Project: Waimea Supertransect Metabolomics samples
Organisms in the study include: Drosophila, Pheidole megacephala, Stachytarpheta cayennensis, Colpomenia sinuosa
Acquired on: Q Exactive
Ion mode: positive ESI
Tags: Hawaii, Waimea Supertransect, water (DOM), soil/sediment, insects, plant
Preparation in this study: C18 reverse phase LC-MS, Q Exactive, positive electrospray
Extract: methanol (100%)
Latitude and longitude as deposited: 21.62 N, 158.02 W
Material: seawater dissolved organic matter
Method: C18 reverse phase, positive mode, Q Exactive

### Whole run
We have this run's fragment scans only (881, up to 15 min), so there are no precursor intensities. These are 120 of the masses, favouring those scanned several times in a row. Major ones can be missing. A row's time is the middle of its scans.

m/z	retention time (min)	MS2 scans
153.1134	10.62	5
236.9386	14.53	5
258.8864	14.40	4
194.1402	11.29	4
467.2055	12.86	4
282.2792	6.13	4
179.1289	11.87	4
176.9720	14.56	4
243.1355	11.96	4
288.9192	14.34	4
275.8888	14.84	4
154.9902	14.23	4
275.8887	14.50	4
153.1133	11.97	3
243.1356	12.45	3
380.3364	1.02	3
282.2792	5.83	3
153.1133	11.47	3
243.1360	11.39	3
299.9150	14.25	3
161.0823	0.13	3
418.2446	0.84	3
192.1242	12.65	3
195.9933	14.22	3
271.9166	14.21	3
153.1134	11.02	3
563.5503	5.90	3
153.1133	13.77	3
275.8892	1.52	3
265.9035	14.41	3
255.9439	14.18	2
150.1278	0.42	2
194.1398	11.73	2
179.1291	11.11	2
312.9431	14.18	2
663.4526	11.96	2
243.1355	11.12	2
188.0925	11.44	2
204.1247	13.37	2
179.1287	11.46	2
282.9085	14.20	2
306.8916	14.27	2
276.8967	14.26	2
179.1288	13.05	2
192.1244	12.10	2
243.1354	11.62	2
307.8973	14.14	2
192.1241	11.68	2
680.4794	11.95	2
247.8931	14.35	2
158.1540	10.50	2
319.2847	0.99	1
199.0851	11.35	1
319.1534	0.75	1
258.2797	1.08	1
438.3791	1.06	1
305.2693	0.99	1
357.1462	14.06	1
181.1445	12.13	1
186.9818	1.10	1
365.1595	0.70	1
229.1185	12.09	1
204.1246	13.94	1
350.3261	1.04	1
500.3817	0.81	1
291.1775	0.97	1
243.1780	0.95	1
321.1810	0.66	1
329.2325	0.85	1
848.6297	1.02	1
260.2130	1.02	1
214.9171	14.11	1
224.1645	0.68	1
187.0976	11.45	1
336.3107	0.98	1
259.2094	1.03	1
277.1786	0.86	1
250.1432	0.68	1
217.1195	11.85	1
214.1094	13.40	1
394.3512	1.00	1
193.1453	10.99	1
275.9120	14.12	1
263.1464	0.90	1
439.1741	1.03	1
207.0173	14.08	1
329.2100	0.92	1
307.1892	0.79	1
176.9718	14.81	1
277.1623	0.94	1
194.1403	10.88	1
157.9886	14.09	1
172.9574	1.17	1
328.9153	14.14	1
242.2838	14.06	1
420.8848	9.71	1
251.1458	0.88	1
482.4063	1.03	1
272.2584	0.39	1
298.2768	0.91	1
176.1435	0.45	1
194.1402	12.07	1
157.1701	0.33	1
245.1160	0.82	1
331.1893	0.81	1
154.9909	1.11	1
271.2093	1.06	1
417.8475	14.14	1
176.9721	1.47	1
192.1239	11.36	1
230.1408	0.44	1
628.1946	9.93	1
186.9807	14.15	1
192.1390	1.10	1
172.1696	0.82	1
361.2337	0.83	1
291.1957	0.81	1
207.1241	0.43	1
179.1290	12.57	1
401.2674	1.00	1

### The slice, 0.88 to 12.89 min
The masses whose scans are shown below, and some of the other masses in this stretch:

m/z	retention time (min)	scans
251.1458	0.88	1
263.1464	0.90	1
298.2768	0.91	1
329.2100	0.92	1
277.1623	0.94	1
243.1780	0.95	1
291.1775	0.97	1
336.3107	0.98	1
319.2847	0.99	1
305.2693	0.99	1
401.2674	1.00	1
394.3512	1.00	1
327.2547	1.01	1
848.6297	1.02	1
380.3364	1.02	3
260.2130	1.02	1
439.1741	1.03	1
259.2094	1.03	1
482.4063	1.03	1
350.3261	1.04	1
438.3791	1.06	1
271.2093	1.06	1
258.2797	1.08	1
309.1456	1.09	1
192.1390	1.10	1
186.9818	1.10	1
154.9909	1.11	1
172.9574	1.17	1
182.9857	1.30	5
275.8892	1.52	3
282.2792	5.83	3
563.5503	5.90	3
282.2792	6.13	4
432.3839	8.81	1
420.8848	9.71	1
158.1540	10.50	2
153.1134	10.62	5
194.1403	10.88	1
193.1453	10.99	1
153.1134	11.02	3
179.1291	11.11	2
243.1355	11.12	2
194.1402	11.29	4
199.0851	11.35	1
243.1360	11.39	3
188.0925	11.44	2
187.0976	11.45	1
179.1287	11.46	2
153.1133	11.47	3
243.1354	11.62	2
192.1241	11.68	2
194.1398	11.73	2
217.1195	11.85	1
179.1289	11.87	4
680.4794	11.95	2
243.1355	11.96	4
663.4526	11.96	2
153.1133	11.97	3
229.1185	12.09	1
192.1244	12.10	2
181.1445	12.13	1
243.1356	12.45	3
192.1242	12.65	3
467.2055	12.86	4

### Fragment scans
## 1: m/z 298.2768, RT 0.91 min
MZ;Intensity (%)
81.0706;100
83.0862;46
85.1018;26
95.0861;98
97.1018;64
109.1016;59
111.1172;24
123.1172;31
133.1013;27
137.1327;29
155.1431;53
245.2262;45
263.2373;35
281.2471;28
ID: By mass alone: 97.1018 C7H13+, 95.0861 C7H11+, 85.1018 C6H13+, 83.0862 C6H11+, 81.0706 C6H9+. No formula scored well. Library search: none.

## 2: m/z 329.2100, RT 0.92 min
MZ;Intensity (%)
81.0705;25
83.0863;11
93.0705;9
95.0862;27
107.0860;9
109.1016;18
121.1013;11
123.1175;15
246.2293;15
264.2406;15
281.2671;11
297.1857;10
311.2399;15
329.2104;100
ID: Neutral losses: CH4O to 297.1857. By mass alone: 123.1175 C9H15+, 121.1013 C9H13+, 109.1016 C8H13+, 107.0860 C8H11+, 95.0862 C7H11+, 93.0705 C7H9+, 83.0863 C6H11+, 81.0705 C6H9+. Ranked ion formulas (unconfirmed): C21H29O3+ 0.22. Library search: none.

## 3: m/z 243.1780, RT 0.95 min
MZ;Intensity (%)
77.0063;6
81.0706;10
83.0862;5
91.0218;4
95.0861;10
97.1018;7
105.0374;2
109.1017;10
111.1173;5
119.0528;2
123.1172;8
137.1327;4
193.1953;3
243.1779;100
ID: Likely formula C14H26OS ([M+H]+, ion C14H27OS+).
Fragment ions:
77.0063 = C2H5OS+
81.0706 = C6H9+
83.0862 = C6H11+
91.0218 = C3H7OS+
95.0861 = C7H11+
97.1018 = C7H13+
105.0374 = C4H9OS+
109.1017 = C8H13+
111.1173 = C8H15+
119.0528 = C5H11OS+
123.1172 = C9H15+
137.1327 = C10H17+
193.1953 = C14H25+ loss of H2OS
243.1779 = C14H27OS+ (precursor)

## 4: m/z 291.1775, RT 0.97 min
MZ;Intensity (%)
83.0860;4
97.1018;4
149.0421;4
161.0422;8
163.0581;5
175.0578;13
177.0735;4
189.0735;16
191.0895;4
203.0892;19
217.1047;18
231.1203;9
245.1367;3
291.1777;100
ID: Best ion formula, uncertain: C18H27OS+.
Fragment ions:
83.0860 = C6H11+
97.1018 = C7H13+
149.0421 = C9H9S+
161.0422 = C10H9S+
163.0581 = C10H11S+
175.0578 = C11H11S+
177.0735 = C11H13S+
189.0735 = C12H13S+
191.0895 = C12H15S+
203.0892 = C13H15S+ loss of C5H12O
217.1047 = C14H17S+ loss of C4H10O
231.1203 = C15H19S+ loss of C3H8O
245.1367 = C16H21S+ loss of C2H6O
291.1777 = C18H27OS+ (precursor)

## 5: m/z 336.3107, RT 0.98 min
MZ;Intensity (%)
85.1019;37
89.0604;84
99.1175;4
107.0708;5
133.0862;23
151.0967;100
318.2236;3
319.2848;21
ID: [M+NH4]+ of C18H38O4; probably Triethylene Glycol Monododecyl Ether, CCCCCCCCCCCCOCCOCCOCCO or a near isomer. Likely class: Organooxygen compounds.
Fragment ions:
85.1019 = C6H13+
107.0708 = C4H11O3+
151.0967 = C6H15O4+
319.2848 = C18H39O4+ loss of NH3

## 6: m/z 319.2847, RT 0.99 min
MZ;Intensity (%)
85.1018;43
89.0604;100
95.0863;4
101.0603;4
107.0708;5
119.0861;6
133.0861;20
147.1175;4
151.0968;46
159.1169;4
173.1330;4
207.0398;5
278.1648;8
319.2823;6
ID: Comes out with scan 5, and together they fit one molecule, C18H38O4, as [M+NH4]+ there and [M+H]+ here. Level 3: C18H38O4 | [M+H]+ | Triethylene Glycol Monododecyl Ether or isomer | CCCCCCCCCCCCOCCOCCOCCO The spectrum does not place double bonds or branches.
Fragment ions:
85.1018 = C6H13+
107.0708 = C4H11O3+
151.0968 = C6H15O4+
319.2823 = C18H39O4+ (precursor)

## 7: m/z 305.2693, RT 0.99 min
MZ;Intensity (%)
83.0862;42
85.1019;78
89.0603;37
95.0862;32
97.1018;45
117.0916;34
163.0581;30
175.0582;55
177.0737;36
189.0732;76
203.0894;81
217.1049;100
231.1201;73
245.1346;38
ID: Likely formula C17H36O4 ([M+H]+, ion C17H37O4+).

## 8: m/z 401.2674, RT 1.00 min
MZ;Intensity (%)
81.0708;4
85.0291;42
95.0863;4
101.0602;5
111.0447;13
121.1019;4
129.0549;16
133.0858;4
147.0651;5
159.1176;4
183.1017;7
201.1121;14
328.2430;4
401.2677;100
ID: By mass alone: 159.1176 C12H15+, 121.1019 C9H13+, 111.0447 C6H7O2+, 101.0602 C5H9O2+, 95.0863 C7H11+, 85.0291 C4H5O2+, 81.0708 C6H9+. No formula scored well. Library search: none.

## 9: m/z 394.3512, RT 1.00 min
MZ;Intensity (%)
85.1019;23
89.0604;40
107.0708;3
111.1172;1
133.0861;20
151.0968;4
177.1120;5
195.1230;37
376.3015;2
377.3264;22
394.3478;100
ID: Neutral losses: NH3 to 377.3264. By mass alone: 107.0708 C4H11O3+, 89.0604 C4H9O2+, 85.1019 C6H13+. No formula scored well. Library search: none.

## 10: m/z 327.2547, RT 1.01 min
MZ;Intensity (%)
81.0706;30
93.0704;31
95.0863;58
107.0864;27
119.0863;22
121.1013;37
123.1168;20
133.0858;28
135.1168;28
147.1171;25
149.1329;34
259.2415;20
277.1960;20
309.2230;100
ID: By mass alone: 149.1329 C11H17+, 135.1168 C10H15+, 123.1168 C9H15+, 121.1013 C9H13+, 119.0863 C9H11+, 107.0864 C8H11+, 95.0863 C7H11+, 93.0704 C7H9+, 81.0706 C6H9+. No formula scored well. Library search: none.

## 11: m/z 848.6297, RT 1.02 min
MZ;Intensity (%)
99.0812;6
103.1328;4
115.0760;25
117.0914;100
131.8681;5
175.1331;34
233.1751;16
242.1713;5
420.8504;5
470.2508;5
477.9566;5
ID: Tentatively CC(O)COC(C)COC(C)COC(C)COC(C)COC(C)COC(C)COC(C)COC(C)COC(C)COC(C)COC(C)COC(C)COC(C)CO or a related isomer (C42H86O15, [M+NH4]+). Likely class: Organooxygen compounds.
Possible structures for C42H86O15 [M+NH4]+ (probability):
CC(O)COC(C)COC(C)COC(C)COC(C)COC(C)COC(C)COC(C)COC(C)COC(C)COC(C)COC(C)COC(C)COC(C)CO: 0.45
other: 0.55
Fragment ions:
99.0812 = C6H11O+
115.0760 = C6H11O2+
117.0914 = C6H13O2+
175.1331 = C9H19O3+
233.1751 = C12H25O4+

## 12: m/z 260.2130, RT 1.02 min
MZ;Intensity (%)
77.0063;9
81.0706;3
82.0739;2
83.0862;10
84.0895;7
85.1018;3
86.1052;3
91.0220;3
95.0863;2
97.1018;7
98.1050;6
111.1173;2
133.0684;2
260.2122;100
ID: Best ion formula, uncertain: C15H31OS+. The selected precursor is its M+1 isotope peak.

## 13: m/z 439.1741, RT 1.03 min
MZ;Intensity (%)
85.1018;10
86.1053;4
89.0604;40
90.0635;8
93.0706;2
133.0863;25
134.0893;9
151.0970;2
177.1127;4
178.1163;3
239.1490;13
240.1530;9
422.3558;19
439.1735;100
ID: Best ion formula, uncertain: C20H32KO8+. This ion alone may not settle the call.
Fragment ions:
85.1018 = C6H13+
89.0604 = C4H9O2+
93.0706 = C7H9+
133.0863 = C6H13O3+
151.0970 = C6H15O4+
177.1127 = C8H17O4+
240.1530 = C17H20O+•
439.1735 = C20H32KO8+ (precursor)

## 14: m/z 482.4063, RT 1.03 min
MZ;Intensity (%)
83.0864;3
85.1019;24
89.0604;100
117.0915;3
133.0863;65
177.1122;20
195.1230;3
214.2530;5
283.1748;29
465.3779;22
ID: Likely formula C25H52O7 ([M+NH4]+, ion C25H56NO7+). Likely class: Organooxygen compounds.
Fragment ions:
85.1019 = C6H13+
214.2530 = C14H32N+

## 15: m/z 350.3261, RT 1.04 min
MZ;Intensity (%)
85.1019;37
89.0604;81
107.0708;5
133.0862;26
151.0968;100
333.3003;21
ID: Tentatively 2-[2-(2-tridecoxyethoxy)ethoxy]ethanol, CCCCCCCCCCCCCOCCOCCOCCO or a related isomer (C19H40O4, [M+NH4]+). Likely class: Organooxygen compounds.
Fragment ions:
85.1019 = C6H13+
107.0708 = C4H11O3+
151.0968 = C6H15O4+
333.3003 = C19H41O4+ loss of NH3

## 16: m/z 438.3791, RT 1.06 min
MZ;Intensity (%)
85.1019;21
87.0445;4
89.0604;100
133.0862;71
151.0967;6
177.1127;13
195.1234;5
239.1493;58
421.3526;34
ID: Likely formula C23H48O6 ([M+NH4]+, ion C23H52NO6+). Likely class: Organooxygen compounds.
Fragment ions:
85.1019 = C6H13+
87.0445 = C4H7O2+
151.0967 = C6H15O4+
195.1234 = C8H19O5+
239.1493 = C10H23O6+
421.3526 = C23H49O6+ loss of NH3

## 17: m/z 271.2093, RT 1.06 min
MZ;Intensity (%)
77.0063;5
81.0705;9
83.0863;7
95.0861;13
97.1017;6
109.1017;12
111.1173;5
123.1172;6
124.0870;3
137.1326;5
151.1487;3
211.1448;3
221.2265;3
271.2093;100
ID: By mass alone: 151.1487 C11H19+, 137.1326 C10H17+, 123.1172 C9H15+, 111.1173 C8H15+, 109.1017 C8H13+, 97.1017 C7H13+, 95.0861 C7H11+, 83.0863 C6H11+, 81.0705 C6H9+. No formula scored well. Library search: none.

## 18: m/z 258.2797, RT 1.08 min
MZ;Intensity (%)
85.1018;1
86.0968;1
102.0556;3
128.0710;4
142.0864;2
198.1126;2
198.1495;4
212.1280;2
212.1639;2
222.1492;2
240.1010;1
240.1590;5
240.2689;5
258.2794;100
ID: Best ion formula, uncertain: C16H36NO+.

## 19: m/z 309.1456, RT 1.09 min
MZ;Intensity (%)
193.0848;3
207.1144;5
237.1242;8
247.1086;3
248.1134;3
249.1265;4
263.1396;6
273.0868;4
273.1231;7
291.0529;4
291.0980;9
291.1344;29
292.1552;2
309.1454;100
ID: Best ion formula, uncertain: C15H21N2O5+. This scan alone may not settle the call.
Fragment ions:
207.1144 = C11H15N2O2+
237.1242 = C12H17N2O3+ loss of C3H4O2
247.1086 = C13H15N2O3+ loss of C2H6O2
263.1396 = C14H19N2O3+ loss of CH2O2
291.1344 = C15H19N2O4+ loss of H2O
309.1454 = C15H21N2O5+ (precursor)

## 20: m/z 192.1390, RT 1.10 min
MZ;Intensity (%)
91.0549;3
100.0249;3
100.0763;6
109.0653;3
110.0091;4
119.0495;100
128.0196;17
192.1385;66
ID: The ion is C12H18NO+. Likely class: Benzene and substituted derivatives.
Fragment ions:
100.0763 = C5H10NO+ loss of C7H8
119.0495 = C8H7O+ loss of C4H11N
192.1385 = C12H18NO+ (precursor)

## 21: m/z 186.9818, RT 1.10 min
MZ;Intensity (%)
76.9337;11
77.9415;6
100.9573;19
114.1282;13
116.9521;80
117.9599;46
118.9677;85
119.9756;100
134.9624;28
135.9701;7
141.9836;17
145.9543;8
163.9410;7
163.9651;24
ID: Likely inorganic or metal-containing ion.

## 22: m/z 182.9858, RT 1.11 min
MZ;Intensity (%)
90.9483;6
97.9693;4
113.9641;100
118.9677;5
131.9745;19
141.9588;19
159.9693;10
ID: Likely inorganic or metal-containing ion.

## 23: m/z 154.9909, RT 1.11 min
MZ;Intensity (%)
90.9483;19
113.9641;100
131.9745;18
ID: Likely inorganic or metal-containing ion.

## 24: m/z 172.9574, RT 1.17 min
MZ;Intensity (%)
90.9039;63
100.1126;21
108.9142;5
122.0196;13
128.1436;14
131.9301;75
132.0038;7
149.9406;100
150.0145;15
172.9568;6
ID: Likely inorganic or metal-containing ion.

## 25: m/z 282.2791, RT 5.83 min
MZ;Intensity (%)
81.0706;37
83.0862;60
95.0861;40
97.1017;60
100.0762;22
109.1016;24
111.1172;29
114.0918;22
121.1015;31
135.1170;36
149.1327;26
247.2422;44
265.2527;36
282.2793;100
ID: The ion is C18H36NO+. Likely class: Fatty Acyls.
Fragment ions:
81.0706 = C6H9+
83.0862 = C6H11+
95.0861 = C7H11+
97.1017 = C7H13+
100.0762 = C5H10NO+
109.1016 = C8H13+
111.1172 = C8H15+
114.0918 = C6H12NO+
121.1015 = C9H13+
135.1170 = C10H15+
149.1327 = C11H17+
247.2422 = C18H31+ loss of H2O + NH3
265.2527 = C18H33O+ loss of NH3
282.2793 = C18H36NO+ (precursor)

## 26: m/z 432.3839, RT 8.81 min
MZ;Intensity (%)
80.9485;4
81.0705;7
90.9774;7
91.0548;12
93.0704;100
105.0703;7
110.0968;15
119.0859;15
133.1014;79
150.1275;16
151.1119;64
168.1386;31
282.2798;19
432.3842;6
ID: Likely formula C28H49NO2 ([M+H]+, ion C28H50NO2+).
Fragment ions:
81.0705 = C6H9+
91.0548 = C7H7+
93.0704 = C7H9+
105.0703 = C8H9+
110.0968 = C7H12N+
119.0859 = C9H11+
133.1014 = C10H13+
150.1275 = C10H16N+
151.1119 = C10H15O+
168.1386 = C10H18NO+
282.2798 = C18H36NO+
432.3842 = C28H50NO2+ (precursor)

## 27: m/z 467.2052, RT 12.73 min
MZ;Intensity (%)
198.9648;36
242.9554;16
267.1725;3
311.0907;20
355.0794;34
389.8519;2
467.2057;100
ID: Ranked ion formulas (unconfirmed): C20H36O10P+ 0.09. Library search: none.

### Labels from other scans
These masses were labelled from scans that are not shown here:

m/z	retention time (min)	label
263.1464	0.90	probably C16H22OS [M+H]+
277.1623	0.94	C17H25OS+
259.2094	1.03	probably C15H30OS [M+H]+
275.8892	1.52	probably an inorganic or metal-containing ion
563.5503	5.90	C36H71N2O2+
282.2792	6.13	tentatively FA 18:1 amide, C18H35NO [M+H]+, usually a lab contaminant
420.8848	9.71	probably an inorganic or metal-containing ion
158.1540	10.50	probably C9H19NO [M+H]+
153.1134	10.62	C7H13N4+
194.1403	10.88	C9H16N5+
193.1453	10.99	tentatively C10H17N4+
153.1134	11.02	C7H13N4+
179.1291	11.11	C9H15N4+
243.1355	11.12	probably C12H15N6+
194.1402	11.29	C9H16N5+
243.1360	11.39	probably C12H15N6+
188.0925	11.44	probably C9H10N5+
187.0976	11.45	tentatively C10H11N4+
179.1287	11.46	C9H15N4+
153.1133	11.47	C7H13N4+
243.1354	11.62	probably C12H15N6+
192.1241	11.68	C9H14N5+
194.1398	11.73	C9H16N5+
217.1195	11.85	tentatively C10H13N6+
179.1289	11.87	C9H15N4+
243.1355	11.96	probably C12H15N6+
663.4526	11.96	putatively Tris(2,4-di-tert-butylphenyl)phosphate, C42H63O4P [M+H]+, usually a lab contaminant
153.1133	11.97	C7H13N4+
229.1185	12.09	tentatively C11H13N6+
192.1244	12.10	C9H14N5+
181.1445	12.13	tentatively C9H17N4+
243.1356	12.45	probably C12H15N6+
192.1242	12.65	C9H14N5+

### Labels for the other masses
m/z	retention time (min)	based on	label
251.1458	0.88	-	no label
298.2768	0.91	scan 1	no label
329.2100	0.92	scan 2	no label
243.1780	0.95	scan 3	probably C14H26OS [M+H]+
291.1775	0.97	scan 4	tentatively C18H27OS+
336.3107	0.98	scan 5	likely Triethylene Glycol Monododecyl Ether or an isomer, C18H38O4 [M+NH4]+, usually a lab contaminant
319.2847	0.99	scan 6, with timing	probably [M+H]+ of the molecule that gives 336.3107 (likely Triethylene Glycol Monododecyl Ether or an isomer), usually a lab contaminant
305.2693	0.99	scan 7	probably C17H36O4 [M+H]+
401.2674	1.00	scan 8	no label
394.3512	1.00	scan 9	no label
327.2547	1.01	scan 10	no label
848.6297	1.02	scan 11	tentatively CC(O)COC(C)COC(C)COC(C)COC(C)COC(C)COC(C)COC(C)COC(C)COC(C)COC(C)COC(C)COC(C)COC(C)CO or an isomer, C42H86O15 [M+NH4]+, usually a lab contaminant
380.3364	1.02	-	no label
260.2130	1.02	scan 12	perhaps an isotope peak of C15H31OS+
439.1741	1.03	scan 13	tentatively C20H32KO8+
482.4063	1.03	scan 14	probably C25H52O7 [M+NH4]+
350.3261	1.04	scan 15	tentatively 2-[2-(2-tridecoxyethoxy)ethoxy]ethanol or an isomer, C19H40O4 [M+NH4]+, usually a lab contaminant
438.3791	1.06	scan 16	probably C23H48O6 [M+NH4]+
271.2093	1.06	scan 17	no label
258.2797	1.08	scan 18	tentatively C16H36NO+
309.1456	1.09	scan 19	tentatively C15H21N2O5+
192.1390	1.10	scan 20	C12H18NO+
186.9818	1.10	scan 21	probably an inorganic or metal-containing ion
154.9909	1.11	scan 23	probably an inorganic or metal-containing ion
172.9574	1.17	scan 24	probably an inorganic or metal-containing ion
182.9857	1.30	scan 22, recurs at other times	probably an inorganic or metal-containing ion (perhaps background, or a peak's tail)
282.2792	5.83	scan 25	C18H36NO+
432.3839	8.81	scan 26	probably C28H49NO2 [M+H]+
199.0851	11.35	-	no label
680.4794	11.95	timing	probably [M+NH4]+ of the molecule that gives 663.4526 (putatively Tris(2,4-di-tert-butylphenyl)phosphate), usually a lab contaminant
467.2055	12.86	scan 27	no label

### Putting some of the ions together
- At 0.98 min, 2 masses probably come from one molecule, likely Triethylene Glycol Monododecyl Ether or an isomer (C18H38O4), usually a lab contaminant: 336.3107 [M+NH4]+ and 319.2847 [M+H]+.
- At 11.96 min, 2 masses probably come from one molecule, putatively Tris(2,4-di-tert-butylphenyl)phosphate (C42H63O4P), usually a lab contaminant: 663.4526 [M+H]+ and 680.4794 [M+NH4]+.